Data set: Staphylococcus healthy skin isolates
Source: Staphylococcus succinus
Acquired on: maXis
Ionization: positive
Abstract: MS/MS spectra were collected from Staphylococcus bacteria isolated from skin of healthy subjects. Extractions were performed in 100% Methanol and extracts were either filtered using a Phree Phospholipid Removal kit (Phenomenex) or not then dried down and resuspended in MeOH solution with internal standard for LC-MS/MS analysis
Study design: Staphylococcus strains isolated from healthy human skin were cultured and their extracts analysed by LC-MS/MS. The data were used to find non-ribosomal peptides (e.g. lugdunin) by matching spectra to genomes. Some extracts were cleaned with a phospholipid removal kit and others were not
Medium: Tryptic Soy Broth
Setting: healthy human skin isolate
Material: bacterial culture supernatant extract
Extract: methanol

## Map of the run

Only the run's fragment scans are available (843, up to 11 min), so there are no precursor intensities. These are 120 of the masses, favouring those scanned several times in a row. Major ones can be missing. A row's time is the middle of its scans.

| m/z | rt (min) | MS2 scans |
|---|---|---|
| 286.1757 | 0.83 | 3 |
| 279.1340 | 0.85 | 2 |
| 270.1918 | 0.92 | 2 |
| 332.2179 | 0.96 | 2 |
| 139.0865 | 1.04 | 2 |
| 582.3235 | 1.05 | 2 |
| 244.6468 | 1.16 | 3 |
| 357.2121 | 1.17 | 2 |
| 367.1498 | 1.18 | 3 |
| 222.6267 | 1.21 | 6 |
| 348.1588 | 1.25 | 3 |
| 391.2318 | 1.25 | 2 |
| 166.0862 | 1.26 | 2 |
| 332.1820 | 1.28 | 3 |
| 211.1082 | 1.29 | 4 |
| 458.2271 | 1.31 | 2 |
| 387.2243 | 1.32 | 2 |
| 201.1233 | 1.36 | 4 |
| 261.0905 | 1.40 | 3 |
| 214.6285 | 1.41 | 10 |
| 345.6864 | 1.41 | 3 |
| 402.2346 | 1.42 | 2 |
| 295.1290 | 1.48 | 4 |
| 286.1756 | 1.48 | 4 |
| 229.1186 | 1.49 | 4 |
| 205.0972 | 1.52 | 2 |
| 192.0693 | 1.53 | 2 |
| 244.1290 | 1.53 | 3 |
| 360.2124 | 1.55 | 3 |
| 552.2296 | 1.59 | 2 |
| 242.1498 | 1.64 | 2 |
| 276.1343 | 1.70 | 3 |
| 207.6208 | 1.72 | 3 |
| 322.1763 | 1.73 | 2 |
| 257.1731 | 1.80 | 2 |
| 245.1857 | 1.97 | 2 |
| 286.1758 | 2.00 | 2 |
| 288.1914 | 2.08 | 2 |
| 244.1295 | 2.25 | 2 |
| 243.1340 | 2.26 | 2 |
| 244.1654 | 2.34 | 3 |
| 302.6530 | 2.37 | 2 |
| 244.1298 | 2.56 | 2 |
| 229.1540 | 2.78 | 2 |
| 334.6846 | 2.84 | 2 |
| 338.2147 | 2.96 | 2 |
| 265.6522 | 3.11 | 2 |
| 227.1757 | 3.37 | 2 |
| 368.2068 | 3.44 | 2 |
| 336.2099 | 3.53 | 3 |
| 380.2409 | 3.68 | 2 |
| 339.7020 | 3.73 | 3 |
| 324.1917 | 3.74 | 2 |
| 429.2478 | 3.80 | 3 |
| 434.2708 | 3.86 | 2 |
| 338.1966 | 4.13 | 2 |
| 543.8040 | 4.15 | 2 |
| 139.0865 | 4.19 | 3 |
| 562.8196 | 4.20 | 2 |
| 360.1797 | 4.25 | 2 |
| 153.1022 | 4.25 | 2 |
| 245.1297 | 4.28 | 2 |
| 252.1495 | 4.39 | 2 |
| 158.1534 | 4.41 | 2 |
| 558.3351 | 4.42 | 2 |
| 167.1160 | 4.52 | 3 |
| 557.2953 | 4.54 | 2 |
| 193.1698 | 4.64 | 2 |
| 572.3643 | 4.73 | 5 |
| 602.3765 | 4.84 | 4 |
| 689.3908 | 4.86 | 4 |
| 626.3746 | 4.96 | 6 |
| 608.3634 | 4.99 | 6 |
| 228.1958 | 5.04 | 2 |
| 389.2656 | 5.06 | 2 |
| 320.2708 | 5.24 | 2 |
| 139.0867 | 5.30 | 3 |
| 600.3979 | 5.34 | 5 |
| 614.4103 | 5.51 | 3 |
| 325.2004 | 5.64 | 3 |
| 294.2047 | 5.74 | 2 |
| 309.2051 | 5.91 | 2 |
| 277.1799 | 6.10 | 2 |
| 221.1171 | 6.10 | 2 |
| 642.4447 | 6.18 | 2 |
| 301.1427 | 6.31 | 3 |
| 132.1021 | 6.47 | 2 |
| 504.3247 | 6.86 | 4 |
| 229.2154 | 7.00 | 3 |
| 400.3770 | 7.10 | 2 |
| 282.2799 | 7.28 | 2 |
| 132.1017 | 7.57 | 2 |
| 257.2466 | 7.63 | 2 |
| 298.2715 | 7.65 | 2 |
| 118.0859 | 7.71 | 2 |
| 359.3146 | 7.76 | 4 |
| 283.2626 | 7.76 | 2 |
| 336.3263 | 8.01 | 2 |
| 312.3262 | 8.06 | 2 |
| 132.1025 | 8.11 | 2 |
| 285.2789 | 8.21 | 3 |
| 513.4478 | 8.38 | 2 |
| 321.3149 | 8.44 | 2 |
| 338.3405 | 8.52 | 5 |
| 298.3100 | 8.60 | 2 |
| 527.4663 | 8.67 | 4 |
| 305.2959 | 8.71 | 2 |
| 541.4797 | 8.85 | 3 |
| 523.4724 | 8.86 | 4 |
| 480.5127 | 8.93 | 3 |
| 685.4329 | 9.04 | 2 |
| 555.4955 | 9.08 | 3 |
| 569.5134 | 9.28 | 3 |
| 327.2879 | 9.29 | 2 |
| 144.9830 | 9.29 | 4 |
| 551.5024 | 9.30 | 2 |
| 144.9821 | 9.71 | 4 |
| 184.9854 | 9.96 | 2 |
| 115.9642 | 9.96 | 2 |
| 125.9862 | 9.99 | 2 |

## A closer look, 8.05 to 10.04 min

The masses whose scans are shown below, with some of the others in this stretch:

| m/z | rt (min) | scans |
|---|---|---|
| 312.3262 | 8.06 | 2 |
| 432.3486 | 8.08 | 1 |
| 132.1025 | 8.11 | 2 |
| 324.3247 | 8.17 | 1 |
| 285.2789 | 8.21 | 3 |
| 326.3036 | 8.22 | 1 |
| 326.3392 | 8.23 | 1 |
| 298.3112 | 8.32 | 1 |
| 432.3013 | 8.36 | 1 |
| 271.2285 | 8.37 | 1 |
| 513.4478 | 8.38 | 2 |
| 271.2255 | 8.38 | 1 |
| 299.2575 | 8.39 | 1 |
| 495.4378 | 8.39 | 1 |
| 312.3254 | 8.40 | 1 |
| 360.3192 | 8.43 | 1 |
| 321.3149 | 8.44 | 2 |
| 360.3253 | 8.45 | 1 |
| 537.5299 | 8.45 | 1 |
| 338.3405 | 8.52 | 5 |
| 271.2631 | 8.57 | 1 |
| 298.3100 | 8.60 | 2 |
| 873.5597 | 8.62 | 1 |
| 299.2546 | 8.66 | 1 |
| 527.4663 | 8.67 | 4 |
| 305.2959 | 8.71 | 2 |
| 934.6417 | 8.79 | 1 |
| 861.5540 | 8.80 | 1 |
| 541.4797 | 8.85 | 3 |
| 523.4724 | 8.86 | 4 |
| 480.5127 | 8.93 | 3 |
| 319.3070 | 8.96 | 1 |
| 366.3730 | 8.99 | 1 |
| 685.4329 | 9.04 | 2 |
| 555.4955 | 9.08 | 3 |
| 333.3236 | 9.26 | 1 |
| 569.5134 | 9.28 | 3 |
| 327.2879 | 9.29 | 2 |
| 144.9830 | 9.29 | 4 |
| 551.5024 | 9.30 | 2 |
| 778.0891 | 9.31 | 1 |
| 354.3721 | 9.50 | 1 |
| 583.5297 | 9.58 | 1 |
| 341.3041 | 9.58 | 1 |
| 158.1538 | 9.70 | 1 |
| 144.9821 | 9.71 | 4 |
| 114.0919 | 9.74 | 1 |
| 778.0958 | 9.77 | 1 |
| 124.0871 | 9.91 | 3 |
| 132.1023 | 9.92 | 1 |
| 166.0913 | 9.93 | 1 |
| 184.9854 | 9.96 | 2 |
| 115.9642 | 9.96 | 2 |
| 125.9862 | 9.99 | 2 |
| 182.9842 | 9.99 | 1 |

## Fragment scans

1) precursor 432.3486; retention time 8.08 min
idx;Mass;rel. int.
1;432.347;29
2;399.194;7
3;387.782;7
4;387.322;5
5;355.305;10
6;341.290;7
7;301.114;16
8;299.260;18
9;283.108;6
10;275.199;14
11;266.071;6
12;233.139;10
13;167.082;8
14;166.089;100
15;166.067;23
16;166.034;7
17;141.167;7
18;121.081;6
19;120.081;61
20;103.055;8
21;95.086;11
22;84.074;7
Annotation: Composition C27H46NO3+; not identified further. Estimated probability 0.91.
Annotated peaks: 95.086 C7H11+; 103.055 C8H7+; 120.081 C8H10N+; 166.067 C12H8N+; 275.199 C18H27O2+; 387.322 C26H43O2+ loss of CH3NO; 432.347 C27H46NO3+ precursor

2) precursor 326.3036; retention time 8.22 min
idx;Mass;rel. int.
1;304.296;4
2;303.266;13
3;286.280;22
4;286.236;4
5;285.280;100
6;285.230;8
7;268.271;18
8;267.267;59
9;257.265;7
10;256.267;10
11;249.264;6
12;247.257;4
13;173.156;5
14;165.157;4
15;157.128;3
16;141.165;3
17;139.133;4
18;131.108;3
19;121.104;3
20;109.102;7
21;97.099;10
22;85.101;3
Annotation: Composition C20H40NO2+; not identified further. Estimated probability 0.95.
Annotated peaks: 97.099 C7H13+; 109.102 C8H13+; 267.267 C18H35O+ loss of C2H5NO; 285.280 C18H37O2+ loss of C2H3N

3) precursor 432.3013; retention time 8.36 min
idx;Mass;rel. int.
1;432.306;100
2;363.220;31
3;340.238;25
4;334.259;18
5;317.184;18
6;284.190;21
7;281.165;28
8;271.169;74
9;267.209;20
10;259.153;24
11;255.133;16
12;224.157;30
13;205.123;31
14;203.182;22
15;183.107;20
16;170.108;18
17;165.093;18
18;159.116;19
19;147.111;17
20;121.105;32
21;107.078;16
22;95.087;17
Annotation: By mass alone: 147.111 C6H15N2O2+, 95.087 C7H11+. No confident formula. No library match.

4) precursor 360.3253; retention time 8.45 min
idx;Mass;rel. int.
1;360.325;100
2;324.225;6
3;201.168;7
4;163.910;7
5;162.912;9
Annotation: Ion formula probably C22H43NNaO+. This ion alone may not settle the call.

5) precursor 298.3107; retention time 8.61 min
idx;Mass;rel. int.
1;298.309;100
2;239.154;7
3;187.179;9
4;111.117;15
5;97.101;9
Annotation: Composition C19H40NO+; not identified further. Estimated probability 0.95.
Annotated peaks: 97.101 C7H13+; 111.117 C8H15+; 298.309 C19H40NO+ precursor

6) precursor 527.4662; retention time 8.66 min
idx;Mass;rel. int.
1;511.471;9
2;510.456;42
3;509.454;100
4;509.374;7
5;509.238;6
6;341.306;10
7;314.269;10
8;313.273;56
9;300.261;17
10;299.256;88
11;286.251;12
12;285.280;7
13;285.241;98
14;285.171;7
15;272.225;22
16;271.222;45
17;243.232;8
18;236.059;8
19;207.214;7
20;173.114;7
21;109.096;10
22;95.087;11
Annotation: Ion formula probably C32H63O5+.
Annotated peaks: 95.087 C7H11+; 243.232 C15H31O2+; 285.241 C17H33O3+; 285.280 C18H37O2+; 299.256 C18H35O3+; 313.273 C19H37O3+; 341.306 C21H41O3+; 509.454 C32H61O4+ loss of H2O

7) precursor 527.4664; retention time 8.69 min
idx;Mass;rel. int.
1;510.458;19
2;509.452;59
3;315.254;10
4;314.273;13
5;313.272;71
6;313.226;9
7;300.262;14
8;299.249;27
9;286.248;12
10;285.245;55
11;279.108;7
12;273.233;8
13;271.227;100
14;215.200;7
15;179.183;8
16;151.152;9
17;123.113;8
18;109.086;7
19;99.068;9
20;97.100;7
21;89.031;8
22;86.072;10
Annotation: Ion formula probably C32H63O5+.
Annotated peaks: 97.100 C7H13+; 215.200 C13H27O2+; 271.227 C16H31O3+; 285.245 C17H33O3+; 313.272 C19H37O3+; 315.254 C18H35O4+; 509.452 C32H61O4+ loss of H2O

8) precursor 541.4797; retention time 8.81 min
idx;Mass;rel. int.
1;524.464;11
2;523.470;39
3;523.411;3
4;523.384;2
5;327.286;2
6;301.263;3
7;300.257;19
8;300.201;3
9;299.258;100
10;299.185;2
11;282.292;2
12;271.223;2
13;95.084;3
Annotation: C33H65O5+; most likely C33H64O5 as [M+H]+. No structure assigned. Estimated probability 0.96. Class: Glycerolipids.
Annotated peaks: 299.258 C18H35O3+; 523.470 C33H63O4+ loss of H2O

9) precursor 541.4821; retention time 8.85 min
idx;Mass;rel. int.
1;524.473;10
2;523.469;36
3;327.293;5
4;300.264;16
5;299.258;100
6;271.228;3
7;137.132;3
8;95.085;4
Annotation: C33H65O5+; most likely C33H64O5 as [M+H]+. No structure assigned. Estimated probability 0.98. Class: Glycerolipids.
Annotated peaks: 299.258 C18H35O3+; 523.469 C33H63O4+ loss of H2O

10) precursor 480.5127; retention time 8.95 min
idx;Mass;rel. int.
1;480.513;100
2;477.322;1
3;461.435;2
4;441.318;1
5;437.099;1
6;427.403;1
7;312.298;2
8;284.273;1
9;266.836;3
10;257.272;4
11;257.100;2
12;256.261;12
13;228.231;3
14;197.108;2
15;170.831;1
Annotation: Ion formula probably C32H66NO+. Estimated probability 0.81.
Chance of each structure for C32H65NO [M+H]+: N-hexadecylhexadecanamide, CCCCCCCCCCCCCCCCNC(=O)CCCCCCCCCCCCCCC (35%); 2-hexyl-N-(2-hexyldecyl)decanamide, CCCCCCCCC(CCCCCC)CNC(=O)C(CCCCCC)CCCCCCCC (5%); N-octadecyltetradecanamide, CCCCCCCCCCCCCCCCCCNC(=O)CCCCCCCCCCCCC (5%); 2-ethyl-N-hexadecyltetradecanamide, CCCCCCCCCCCCCCCCNC(=O)C(CC)CCCCCCCCCCCC (4%); not listed (51%)
Annotated peaks: 228.231 C14H30NO+; 256.261 C16H34NO+; 480.513 C32H66NO+ precursor

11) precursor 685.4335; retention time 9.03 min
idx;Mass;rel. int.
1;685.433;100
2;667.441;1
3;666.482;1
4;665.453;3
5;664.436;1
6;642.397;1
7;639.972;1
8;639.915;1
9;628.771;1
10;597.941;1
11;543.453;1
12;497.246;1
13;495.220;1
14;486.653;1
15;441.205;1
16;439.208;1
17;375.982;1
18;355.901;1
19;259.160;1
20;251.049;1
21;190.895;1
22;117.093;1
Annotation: Composition C42H63NaO4P+; not identified further. This ion alone may not settle the call.

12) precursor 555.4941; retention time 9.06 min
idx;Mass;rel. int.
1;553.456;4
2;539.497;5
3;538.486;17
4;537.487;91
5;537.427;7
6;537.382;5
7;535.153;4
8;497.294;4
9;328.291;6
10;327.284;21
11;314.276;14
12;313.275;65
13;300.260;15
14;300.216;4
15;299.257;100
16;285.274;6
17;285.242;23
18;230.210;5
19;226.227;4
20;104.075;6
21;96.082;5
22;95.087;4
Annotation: C34H67O5+; most likely C34H66O5 as [M+H]+. No structure assigned. Estimated probability 0.95. Class: Glycerolipids.
Annotated peaks: 95.087 C7H11+; 285.242 C17H33O3+; 299.257 C18H35O3+; 313.275 C19H37O3+; 537.487 C34H65O4+ loss of H2O

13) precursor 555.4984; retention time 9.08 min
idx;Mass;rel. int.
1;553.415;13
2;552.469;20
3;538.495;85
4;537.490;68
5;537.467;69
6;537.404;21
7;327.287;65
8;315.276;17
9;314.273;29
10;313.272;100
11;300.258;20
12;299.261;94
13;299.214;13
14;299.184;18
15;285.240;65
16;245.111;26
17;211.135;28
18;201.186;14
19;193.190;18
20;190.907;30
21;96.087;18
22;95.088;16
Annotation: Ion formula probably C34H67O5+.
Annotated peaks: 201.186 C12H25O2+; 211.135 C12H19O3+; 285.240 C17H33O3+; 299.261 C18H35O3+; 313.272 C19H37O3+; 327.287 C20H39O3+; 537.490 C34H65O4+ loss of H2O

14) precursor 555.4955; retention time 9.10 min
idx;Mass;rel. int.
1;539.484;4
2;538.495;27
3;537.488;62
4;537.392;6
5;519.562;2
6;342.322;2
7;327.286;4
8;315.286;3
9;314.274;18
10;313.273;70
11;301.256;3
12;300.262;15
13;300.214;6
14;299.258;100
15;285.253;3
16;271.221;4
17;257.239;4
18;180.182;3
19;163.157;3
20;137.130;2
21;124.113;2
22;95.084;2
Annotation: C34H67O5+; most likely C34H66O5 as [M+H]+. No structure assigned. Estimated probability 0.97. Class: Glycerolipids.
Annotated peaks: 299.258 C18H35O3+; 313.273 C19H37O3+; 537.488 C34H65O4+ loss of H2O

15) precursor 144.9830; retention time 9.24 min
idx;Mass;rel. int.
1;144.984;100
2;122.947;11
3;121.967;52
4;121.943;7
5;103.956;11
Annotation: Ion formula probably C5H2N2NaS+. A better scan would help confirm this.

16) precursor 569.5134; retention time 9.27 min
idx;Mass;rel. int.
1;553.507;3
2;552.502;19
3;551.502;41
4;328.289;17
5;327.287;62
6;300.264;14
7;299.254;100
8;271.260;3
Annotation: Composition C35H69O5+; not identified further. A better scan would help confirm this. Much of the strong signal is not assigned to this ion.

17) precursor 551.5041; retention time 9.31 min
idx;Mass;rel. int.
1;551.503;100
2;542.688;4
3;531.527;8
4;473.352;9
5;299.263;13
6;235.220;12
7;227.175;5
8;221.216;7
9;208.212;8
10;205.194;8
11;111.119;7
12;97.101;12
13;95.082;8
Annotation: Ion formula probably C35H67O4+. This ion alone may not settle the call.

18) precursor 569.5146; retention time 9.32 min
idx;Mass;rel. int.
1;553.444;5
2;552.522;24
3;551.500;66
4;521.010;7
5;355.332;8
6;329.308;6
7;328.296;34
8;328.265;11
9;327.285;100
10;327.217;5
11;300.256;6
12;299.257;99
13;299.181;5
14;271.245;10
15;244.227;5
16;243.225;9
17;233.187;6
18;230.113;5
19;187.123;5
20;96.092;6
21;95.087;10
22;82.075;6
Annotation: Ion formula probably C35H69O5+.
Annotated peaks: 95.087 C7H11+; 271.245 C20H31+; 299.257 C18H35O3+; 327.285 C20H39O3+; 329.308 C20H41O3+; 551.500 C35H67O4+ loss of H2O

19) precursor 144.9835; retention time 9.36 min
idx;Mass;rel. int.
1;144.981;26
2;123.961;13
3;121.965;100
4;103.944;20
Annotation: Ion formula probably C5H2N2NaS+. A better scan would help confirm this. Much of the strong signal is not assigned to this ion.

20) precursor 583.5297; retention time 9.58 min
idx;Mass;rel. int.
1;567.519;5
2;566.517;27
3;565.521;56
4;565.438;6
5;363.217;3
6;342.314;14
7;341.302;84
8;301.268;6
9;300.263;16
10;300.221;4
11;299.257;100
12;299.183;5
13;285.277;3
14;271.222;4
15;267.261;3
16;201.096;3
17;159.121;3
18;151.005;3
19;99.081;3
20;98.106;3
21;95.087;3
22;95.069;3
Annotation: Ion formula probably C36H71O5+.
Annotated peaks: 299.257 C18H35O3+; 341.302 C21H41O3+; 565.521 C36H69O4+ loss of H2O

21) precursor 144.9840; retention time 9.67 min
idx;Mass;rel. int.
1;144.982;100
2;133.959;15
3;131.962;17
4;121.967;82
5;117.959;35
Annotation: Reads as chromium adduct ion (CrC2H7NO3+). Estimated probability 0.86.

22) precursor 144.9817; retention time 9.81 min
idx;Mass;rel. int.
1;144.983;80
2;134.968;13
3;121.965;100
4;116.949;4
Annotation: Composition C5H2N2NaS+; not identified further. A better scan would help confirm this. Much of the strong signal is not assigned to this ion.

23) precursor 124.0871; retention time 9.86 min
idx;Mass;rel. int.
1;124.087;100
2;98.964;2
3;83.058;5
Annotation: Composition C6H10N3+; not identified further. A better scan would help confirm this.

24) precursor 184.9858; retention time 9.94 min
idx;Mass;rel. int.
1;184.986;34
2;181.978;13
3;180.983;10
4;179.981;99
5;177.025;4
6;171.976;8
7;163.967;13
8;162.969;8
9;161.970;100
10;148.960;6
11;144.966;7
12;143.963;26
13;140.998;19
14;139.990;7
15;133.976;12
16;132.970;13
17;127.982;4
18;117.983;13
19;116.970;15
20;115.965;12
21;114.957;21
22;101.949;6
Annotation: Reads as inorganic or metal-containing ion. Estimated probability 0.80.

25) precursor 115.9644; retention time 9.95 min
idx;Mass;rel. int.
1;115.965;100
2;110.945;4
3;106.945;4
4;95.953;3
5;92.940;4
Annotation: Reads as inorganic or metal-containing ion. A better scan would help confirm this. Estimated probability 0.77.

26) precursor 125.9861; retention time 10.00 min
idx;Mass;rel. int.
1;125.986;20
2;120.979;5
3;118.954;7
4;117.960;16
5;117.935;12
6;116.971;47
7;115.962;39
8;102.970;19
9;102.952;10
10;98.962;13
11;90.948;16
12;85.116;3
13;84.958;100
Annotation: Reads as inorganic or metal-containing ion. Estimated probability 0.80.

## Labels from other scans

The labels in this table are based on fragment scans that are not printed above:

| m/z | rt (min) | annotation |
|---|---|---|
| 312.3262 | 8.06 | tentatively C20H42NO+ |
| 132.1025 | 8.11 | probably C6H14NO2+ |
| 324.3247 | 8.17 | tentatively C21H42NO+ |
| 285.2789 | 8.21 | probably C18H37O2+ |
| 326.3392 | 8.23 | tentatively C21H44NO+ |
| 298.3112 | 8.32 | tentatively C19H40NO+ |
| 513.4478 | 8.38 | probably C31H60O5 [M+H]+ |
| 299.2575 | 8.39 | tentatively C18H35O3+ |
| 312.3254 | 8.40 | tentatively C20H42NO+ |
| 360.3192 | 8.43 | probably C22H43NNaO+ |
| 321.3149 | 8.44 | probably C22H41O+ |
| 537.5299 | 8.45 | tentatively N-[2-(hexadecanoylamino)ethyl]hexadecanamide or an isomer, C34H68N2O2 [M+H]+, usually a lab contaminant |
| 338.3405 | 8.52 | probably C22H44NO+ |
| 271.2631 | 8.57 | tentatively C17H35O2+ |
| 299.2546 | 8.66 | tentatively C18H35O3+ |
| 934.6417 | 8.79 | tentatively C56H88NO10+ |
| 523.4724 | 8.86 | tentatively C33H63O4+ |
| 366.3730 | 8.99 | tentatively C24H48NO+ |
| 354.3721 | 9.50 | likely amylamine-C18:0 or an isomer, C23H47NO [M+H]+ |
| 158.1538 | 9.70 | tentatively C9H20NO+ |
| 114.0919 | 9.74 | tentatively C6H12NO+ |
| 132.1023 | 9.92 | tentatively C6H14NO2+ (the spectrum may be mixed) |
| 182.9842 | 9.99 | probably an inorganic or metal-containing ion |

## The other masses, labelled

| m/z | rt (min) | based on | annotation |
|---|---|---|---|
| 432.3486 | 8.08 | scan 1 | C27H46NO3+ |
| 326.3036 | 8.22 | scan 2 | C20H40NO2+ |
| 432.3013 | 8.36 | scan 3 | unlabelled |
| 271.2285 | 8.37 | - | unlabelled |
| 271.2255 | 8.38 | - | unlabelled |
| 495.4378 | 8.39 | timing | probably [M+H-H2O]+ of the molecule that gives 513.4478 (C31H60O5) |
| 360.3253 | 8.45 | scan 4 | tentatively C22H43NNaO+ |
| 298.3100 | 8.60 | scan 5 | C19H40NO+ |
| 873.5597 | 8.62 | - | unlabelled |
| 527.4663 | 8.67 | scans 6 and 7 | tentatively C32H63O5+ |
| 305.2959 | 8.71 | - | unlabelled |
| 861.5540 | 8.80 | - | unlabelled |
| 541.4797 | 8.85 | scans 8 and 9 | probably C33H64O5 [M+H]+ |
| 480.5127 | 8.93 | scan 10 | tentatively C32H66NO+ |
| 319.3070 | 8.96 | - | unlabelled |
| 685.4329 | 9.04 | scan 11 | probably C42H63NaO4P+ |
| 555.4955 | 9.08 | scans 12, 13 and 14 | probably C34H66O5 [M+H]+ |
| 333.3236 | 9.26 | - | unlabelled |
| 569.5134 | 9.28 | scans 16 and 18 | probably C35H69O5+ (the spectrum may be mixed) |
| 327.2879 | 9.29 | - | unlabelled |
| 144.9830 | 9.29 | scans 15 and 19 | tentatively C5H2N2NaS+ |
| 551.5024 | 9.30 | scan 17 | tentatively C35H67O4+ |
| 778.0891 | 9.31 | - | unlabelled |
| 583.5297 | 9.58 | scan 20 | tentatively C36H71O5+ |
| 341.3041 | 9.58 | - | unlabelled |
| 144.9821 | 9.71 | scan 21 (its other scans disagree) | probably a chromium adduct ion |
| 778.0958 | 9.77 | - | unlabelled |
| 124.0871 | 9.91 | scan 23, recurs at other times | probably C6H10N3+ (perhaps background, or a peak's tail) |
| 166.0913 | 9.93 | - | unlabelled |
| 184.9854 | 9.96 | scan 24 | probably an inorganic or metal-containing ion |
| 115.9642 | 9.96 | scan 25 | probably an inorganic or metal-containing ion |
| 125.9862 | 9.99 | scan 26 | probably an inorganic or metal-containing ion |

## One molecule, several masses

- At 8.38 min, 2 masses probably come from one molecule, C31H60O5: 513.4478 [M+H]+ and 495.4378 [M+H-H2O]+.